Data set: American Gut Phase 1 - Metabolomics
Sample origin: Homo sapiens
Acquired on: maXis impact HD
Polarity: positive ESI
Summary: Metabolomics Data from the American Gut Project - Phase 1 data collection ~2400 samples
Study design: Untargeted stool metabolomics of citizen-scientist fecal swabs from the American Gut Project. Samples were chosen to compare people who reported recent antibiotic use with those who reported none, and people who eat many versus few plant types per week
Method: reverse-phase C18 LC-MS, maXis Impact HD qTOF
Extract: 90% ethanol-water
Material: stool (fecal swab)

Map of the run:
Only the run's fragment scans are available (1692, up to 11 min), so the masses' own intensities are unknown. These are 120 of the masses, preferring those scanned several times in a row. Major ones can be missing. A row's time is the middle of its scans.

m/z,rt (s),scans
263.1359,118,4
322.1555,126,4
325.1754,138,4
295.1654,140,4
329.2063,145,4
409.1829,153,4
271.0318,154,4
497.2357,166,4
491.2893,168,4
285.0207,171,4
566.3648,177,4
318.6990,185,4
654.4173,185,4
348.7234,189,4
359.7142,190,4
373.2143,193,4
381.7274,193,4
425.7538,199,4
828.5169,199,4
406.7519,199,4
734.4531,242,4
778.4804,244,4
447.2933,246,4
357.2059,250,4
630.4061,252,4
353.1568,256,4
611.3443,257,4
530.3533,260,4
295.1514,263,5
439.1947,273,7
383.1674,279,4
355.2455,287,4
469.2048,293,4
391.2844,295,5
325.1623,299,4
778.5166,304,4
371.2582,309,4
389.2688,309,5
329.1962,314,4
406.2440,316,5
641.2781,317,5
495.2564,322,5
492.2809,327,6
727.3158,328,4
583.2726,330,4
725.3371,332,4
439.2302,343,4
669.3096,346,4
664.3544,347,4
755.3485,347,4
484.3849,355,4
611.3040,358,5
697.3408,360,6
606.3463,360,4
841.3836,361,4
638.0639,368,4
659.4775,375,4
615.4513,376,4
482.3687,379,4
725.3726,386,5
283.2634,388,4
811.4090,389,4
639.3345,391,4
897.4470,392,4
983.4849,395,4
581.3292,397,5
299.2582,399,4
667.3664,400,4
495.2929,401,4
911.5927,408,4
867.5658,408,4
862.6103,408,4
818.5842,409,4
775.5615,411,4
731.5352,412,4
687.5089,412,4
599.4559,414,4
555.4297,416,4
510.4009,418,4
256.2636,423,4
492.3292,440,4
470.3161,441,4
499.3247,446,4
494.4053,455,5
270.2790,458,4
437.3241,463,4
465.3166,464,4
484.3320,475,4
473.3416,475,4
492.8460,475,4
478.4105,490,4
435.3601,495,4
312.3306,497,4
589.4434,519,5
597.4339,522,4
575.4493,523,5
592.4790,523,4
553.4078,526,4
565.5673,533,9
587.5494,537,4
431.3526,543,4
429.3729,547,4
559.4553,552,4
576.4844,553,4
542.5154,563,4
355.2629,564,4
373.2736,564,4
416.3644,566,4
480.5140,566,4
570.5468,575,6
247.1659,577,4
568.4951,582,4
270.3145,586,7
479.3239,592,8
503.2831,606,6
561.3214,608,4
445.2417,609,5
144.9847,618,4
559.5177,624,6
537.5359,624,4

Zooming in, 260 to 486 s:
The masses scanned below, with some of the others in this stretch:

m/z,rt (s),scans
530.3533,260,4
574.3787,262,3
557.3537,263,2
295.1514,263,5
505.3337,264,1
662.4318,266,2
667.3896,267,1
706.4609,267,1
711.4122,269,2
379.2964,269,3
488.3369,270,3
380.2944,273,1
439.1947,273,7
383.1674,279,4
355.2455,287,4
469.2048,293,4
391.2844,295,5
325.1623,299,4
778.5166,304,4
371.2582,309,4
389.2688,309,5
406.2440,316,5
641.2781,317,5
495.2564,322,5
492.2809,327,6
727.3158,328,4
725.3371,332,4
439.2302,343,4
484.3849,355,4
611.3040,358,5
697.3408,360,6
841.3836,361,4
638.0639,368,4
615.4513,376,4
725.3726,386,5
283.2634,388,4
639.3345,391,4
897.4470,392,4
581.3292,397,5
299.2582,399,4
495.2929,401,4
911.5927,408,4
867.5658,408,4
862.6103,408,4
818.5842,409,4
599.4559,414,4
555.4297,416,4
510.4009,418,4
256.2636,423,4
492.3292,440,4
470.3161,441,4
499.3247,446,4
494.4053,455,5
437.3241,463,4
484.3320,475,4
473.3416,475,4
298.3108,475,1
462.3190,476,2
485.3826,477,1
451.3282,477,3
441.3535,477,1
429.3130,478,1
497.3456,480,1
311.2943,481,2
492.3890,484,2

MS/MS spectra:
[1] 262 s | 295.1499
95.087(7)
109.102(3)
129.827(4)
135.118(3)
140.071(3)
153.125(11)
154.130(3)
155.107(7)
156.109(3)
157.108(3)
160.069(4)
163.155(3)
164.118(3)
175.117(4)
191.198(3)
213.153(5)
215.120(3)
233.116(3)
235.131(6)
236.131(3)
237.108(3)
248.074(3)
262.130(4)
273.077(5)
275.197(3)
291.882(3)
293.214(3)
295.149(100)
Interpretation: Tentative composition C14H24NaO5+. A better scan would help confirm this.

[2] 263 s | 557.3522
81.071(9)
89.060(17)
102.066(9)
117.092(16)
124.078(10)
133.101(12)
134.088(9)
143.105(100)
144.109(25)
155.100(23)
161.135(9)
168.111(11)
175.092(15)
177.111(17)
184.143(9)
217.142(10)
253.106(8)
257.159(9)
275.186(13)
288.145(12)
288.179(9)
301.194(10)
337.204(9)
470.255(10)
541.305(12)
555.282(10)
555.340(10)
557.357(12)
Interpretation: Composition C26H53O12+; not identified further. A better scan would help confirm this.

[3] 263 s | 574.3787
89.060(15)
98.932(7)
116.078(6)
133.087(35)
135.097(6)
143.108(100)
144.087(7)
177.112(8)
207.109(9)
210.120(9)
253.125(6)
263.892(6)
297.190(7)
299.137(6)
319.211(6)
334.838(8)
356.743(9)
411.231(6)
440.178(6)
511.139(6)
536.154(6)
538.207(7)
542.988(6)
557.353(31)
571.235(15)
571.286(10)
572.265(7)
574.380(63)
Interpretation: Tentative composition C26H56NO12+.

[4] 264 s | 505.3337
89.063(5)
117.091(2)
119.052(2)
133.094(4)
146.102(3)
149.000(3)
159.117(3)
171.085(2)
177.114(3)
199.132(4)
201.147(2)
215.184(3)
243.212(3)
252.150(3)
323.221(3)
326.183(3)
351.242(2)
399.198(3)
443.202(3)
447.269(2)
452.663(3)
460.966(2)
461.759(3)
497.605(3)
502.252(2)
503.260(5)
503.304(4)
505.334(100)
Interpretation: Tentative composition C24H50NaO9+. This ion alone may not settle the call.

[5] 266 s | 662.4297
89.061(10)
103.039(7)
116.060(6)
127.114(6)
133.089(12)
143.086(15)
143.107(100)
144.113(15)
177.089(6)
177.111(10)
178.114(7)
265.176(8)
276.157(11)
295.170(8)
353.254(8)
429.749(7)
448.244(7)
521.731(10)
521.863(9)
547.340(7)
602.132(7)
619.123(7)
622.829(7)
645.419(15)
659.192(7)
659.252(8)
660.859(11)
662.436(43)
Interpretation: Tentative composition C30H64NO14+. Estimated probability 0.63.
Peak formulas, by exact mass:
  103.039 C4H7O3+
  143.086 C11H11+
  143.107 C8H15O2+
  295.170 C20H23O2+
  353.254 C17H37O7+
  662.436 precursor

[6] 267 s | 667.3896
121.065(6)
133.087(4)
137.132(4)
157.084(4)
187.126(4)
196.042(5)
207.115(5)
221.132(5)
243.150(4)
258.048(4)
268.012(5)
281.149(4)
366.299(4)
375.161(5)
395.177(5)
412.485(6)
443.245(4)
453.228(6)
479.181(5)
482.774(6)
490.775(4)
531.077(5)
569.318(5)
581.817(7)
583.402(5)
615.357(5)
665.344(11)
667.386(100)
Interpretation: Tentative composition C30H60NaO14+. This ion alone may not settle the call.

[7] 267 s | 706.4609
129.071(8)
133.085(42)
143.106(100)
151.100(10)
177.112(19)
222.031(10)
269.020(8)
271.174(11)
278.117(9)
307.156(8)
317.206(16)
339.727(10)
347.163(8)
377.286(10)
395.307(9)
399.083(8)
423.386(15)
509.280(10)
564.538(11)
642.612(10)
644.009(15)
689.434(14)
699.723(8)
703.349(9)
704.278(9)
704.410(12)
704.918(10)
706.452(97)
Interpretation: Tentative composition C32H68NO15+. A better scan would help confirm this. Estimated probability 0.80.
Peak formulas, by exact mass:
  143.106 C8H15O2+
  278.117 C18H16NO2+
  347.163 C23H23O3+
  689.434 C32H65O15+
  706.452 precursor

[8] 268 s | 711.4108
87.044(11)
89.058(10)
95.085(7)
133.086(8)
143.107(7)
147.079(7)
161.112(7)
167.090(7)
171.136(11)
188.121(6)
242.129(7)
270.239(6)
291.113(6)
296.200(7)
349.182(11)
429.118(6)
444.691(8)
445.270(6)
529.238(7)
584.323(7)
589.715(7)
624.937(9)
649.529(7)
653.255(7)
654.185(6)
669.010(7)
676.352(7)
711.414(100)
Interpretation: Tentative composition C32H64NaO15+. This ion alone may not settle the call.

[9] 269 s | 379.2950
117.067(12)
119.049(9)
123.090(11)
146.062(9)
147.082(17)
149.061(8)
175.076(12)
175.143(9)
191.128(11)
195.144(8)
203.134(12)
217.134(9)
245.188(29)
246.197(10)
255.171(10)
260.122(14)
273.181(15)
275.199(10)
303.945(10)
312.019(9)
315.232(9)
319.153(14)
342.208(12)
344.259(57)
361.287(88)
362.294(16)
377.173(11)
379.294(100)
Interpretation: Tentative composition C22H39N2O3+.

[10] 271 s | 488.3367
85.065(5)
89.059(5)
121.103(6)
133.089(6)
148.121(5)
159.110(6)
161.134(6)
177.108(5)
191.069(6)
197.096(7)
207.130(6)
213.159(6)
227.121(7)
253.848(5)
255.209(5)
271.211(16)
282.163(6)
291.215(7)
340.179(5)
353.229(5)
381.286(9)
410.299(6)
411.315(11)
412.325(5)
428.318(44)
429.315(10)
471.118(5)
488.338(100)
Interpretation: Tentative composition C29H46NO5+. A better scan would help confirm this.

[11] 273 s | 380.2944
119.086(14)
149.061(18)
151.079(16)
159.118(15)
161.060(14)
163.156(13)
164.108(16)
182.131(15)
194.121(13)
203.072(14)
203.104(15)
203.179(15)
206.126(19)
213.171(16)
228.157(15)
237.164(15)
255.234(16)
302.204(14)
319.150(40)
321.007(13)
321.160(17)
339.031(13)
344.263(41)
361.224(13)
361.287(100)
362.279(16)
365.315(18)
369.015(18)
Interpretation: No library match. No formula scored well. Fragments with one fitting formula: 163.156 C6H19N4O+, 119.086 C9H11+.

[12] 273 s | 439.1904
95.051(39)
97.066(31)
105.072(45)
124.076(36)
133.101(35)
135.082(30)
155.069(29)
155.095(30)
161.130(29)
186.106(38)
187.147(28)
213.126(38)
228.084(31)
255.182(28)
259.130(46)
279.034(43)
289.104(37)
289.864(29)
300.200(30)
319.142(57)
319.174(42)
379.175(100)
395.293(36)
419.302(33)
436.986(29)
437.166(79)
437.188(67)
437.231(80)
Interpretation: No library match. No formula scored well. Fragments with one fitting formula: 124.076 C7H10NO+.

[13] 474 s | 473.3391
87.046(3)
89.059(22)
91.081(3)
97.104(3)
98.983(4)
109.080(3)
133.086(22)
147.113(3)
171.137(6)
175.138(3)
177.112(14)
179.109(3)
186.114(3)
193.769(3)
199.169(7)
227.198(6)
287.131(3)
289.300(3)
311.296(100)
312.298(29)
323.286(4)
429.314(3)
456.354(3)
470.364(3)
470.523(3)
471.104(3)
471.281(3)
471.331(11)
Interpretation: Tentative composition C31H46NaO2+. A better scan would help confirm this.

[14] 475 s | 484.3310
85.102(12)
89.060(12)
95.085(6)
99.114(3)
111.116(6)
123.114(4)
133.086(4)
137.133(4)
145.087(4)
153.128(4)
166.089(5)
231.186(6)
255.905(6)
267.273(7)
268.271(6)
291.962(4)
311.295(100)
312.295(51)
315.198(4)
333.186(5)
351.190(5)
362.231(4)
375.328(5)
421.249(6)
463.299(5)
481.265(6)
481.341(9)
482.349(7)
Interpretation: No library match. No formula scored well. Fragments with one fitting formula: 111.116 C8H15+, 95.085 C7H11+, 89.060 C4H9O2+, 85.102 C6H13+.

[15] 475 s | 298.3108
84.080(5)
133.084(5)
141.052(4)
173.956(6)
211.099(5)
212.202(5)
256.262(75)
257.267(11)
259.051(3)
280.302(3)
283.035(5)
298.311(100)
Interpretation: Likely formula C19H39NO ([M+H]+, ion C19H40NO+). A better scan would help confirm this. Estimated probability 0.86.
Peak formulas, by exact mass:
  84.080 C5H10N+
  256.262 C16H34NO+
  298.311 precursor

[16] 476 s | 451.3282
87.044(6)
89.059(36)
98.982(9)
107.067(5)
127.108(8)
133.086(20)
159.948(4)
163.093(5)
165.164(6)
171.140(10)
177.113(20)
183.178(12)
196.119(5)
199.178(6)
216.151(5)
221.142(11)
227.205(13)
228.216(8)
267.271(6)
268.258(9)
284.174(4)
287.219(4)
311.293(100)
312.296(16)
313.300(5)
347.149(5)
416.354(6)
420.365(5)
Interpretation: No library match. Tentative formulas, best first: C23H47O8+, score 0.10. Fragments with one fitting formula: 165.164 C12H21+, 89.059 C4H9O2+, 87.044 C4H7O2+. Possible markers: 89.059 (polyethylene glycol unit).

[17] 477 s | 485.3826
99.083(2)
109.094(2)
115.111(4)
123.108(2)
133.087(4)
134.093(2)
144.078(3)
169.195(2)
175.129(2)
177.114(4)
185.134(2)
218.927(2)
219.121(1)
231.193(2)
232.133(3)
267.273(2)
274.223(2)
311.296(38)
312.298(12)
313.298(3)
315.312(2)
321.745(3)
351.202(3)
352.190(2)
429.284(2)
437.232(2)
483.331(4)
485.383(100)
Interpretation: Tentative composition C28H53O6+. Estimated probability 0.60.
Peak formulas, by exact mass:
  115.111 C7H15O+
  169.195 C12H25+
  311.296 C20H39O2+
  485.383 precursor
Candidates for C28H52O6 [M+H]+, with the chance of each:
  C=C(C)C(=O)OCCOCCOCCOC(=O)CCCCCCCCCCCCCCCCC: 0.14
  CC(C)CCCCCCCCOC(=O)OC1CCCC(OC(=O)OCCCCCCC(C)C)C1: 0.12
  CC(C)CCCCCCCOC(=O)OC1CCCC(OC(=O)OCCCCCCCC(C)C)C1: 0.08
  CC(C)CCCCCCCCCCOC(=O)OC1CCCC(OC(=O)OCCCCC(C)C)C1: 0.07
  CC(C)CCCCCCCCCOC(=O)OC1CCCC(OC(=O)OCCCCCC(C)C)C1: 0.06
  other: 0.53

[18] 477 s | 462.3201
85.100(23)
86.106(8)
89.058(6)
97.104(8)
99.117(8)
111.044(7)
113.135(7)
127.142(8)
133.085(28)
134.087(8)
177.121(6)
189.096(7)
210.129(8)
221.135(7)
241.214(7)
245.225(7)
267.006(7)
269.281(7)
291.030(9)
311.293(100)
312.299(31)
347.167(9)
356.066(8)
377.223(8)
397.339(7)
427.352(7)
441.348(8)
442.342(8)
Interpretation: Tentative composition C27H44NO5+. Estimated probability 0.83.
Peak formulas, by exact mass:
  99.117 C7H15+
  111.044 C6H7O2+
  241.214 C15H29O2+
  245.225 C18H29+
  311.293 C20H39O2+
Candidates for C27H40O5 [M+NH4]+, with the chance of each:
  CC1CCC2(OC1)OC1CC3C4CCC5CC(O)CCC5(C)C4C(=O)C(=O)C3(C)C1C2C: 0.07
  Nummularogenin, CC1CCC2(OC1)OC1CC3C4CCC5CC(O)C(=O)CC5(C)C4CC(=O)C3(C)C1C2C: 0.07
  Kammogenin, CC1CCC2(OC1)OC1CC3C4CC=C5CC(O)C(O)CC5(C)C4CC(=O)C3(C)C1C2C: 0.05
  CC1COC2(OC3CC4C5CCC6CC(O)CCC6(C)C5CC(=O)C4(C)C3C2C)C(=O)C1: 0.04
  other: 0.77

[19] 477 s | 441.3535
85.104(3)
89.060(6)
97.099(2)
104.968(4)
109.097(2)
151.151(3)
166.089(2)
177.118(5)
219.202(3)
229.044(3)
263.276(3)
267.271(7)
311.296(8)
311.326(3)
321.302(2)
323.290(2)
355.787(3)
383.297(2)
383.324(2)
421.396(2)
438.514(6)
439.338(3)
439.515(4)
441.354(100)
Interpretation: Tentative composition C24H50NaO5+. This ion alone may not settle the call.

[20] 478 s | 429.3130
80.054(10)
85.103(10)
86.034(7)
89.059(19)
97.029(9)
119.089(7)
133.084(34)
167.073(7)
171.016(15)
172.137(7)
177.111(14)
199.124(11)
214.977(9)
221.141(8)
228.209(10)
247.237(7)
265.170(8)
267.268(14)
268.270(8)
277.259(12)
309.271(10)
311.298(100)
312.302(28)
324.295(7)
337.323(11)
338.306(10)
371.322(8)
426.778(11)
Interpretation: Tentative composition C26H41N2O3+. A better scan would help confirm this. Much of the strong signal is not assigned to this ion.

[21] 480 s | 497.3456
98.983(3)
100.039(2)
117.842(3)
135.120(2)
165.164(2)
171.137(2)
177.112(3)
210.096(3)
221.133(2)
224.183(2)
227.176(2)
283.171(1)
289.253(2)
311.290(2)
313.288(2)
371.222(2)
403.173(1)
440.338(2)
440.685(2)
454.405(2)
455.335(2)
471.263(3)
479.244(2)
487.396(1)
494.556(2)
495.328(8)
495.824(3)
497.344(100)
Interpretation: Tentative composition C28H49O7+. A better scan would help confirm this.

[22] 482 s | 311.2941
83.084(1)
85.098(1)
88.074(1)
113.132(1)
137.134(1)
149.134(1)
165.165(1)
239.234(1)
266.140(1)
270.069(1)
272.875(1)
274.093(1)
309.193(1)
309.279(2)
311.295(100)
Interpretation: Likely formula C20H38O2 ([M+H]+, ion C20H39O2+).

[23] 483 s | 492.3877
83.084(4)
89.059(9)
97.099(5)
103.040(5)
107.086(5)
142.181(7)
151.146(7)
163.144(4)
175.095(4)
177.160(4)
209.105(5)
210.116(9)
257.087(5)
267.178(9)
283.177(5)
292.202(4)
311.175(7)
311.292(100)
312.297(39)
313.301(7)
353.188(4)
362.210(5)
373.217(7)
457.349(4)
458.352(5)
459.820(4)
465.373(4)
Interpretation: Tentative composition C26H54NO7+. This ion alone may not settle the call. Estimated probability 0.72.
Peak formulas, by exact mass:
  83.084 C6H11+
  107.086 C8H11+
  267.178 C12H27O6+
  311.292 C20H39O2+
  457.349 C26H49O6+

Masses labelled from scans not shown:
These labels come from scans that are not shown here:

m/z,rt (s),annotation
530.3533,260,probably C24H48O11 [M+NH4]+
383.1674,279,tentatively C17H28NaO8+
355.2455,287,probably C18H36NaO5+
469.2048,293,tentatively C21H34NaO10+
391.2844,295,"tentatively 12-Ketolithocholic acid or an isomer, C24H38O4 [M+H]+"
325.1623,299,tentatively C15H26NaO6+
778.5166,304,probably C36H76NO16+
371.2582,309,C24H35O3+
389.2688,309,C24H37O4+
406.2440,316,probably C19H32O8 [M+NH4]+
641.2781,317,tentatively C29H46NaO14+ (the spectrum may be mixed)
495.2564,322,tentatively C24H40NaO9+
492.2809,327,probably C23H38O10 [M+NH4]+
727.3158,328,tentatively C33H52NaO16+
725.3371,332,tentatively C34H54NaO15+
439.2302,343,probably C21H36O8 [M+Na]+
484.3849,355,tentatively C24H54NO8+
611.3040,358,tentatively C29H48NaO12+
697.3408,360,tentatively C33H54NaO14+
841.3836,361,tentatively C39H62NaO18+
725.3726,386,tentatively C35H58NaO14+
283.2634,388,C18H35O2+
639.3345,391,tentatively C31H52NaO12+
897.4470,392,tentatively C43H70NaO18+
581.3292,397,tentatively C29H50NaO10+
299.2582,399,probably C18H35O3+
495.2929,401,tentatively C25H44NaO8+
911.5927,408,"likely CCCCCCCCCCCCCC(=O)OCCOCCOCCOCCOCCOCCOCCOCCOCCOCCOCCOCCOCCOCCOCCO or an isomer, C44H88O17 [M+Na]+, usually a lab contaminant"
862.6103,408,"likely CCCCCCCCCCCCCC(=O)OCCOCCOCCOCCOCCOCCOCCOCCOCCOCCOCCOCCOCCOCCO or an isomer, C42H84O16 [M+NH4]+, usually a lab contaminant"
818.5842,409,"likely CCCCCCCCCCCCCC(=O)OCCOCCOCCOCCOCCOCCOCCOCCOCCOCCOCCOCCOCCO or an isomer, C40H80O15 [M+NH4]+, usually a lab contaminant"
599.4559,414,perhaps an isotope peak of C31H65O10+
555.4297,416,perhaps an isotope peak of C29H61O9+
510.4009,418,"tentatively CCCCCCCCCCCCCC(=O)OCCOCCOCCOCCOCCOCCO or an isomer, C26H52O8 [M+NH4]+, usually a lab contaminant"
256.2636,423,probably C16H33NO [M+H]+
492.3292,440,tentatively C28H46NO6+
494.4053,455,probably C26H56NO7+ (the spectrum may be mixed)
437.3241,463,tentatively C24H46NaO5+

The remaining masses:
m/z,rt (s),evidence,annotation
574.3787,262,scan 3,tentatively C26H56NO12+
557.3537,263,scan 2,probably C26H53O12+
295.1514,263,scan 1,tentatively C14H24NaO5+
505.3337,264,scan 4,tentatively C24H50NaO9+
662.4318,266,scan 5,tentatively C30H64NO14+
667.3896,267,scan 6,tentatively C30H60NaO14+
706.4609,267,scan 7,tentatively C32H68NO15+
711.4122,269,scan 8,tentatively C32H64NaO15+
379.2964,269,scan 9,tentatively C22H39N2O3+
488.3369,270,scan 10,tentatively C29H46NO5+
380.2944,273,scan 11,unknown
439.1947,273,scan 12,unknown
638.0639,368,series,"probably an ethoxylated polymer, in a series 44.026 Da apart in neutral mass"
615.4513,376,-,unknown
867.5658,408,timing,"probably [M+Na]+ of the molecule that gives 862.6103 (C42H84O16), usually a lab contaminant"
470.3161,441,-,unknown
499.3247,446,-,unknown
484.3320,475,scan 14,unknown
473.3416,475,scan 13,tentatively C31H46NaO2+
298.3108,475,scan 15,probably C19H39NO [M+H]+
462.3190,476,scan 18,tentatively C27H44NO5+
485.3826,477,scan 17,tentatively C28H53O6+
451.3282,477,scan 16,unknown
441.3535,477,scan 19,tentatively C24H50NaO5+
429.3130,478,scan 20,tentatively C26H41N2O3+ (the spectrum may be mixed)
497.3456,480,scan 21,tentatively C28H49O7+
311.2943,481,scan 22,probably C20H38O2 [M+H]+
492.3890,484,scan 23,tentatively C26H54NO7+

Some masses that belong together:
- At 408 s, 2 masses probably come from one molecule, likely CCCCCCCCCCCCCC(=O)OCCOCCOCCOCCOCCOCCOCCOCCOCCOCCOCCOCCOCCOCCO or an isomer (C42H84O16), usually a lab contaminant: 862.6103 [M+NH4]+ and 867.5658 [M+Na]+.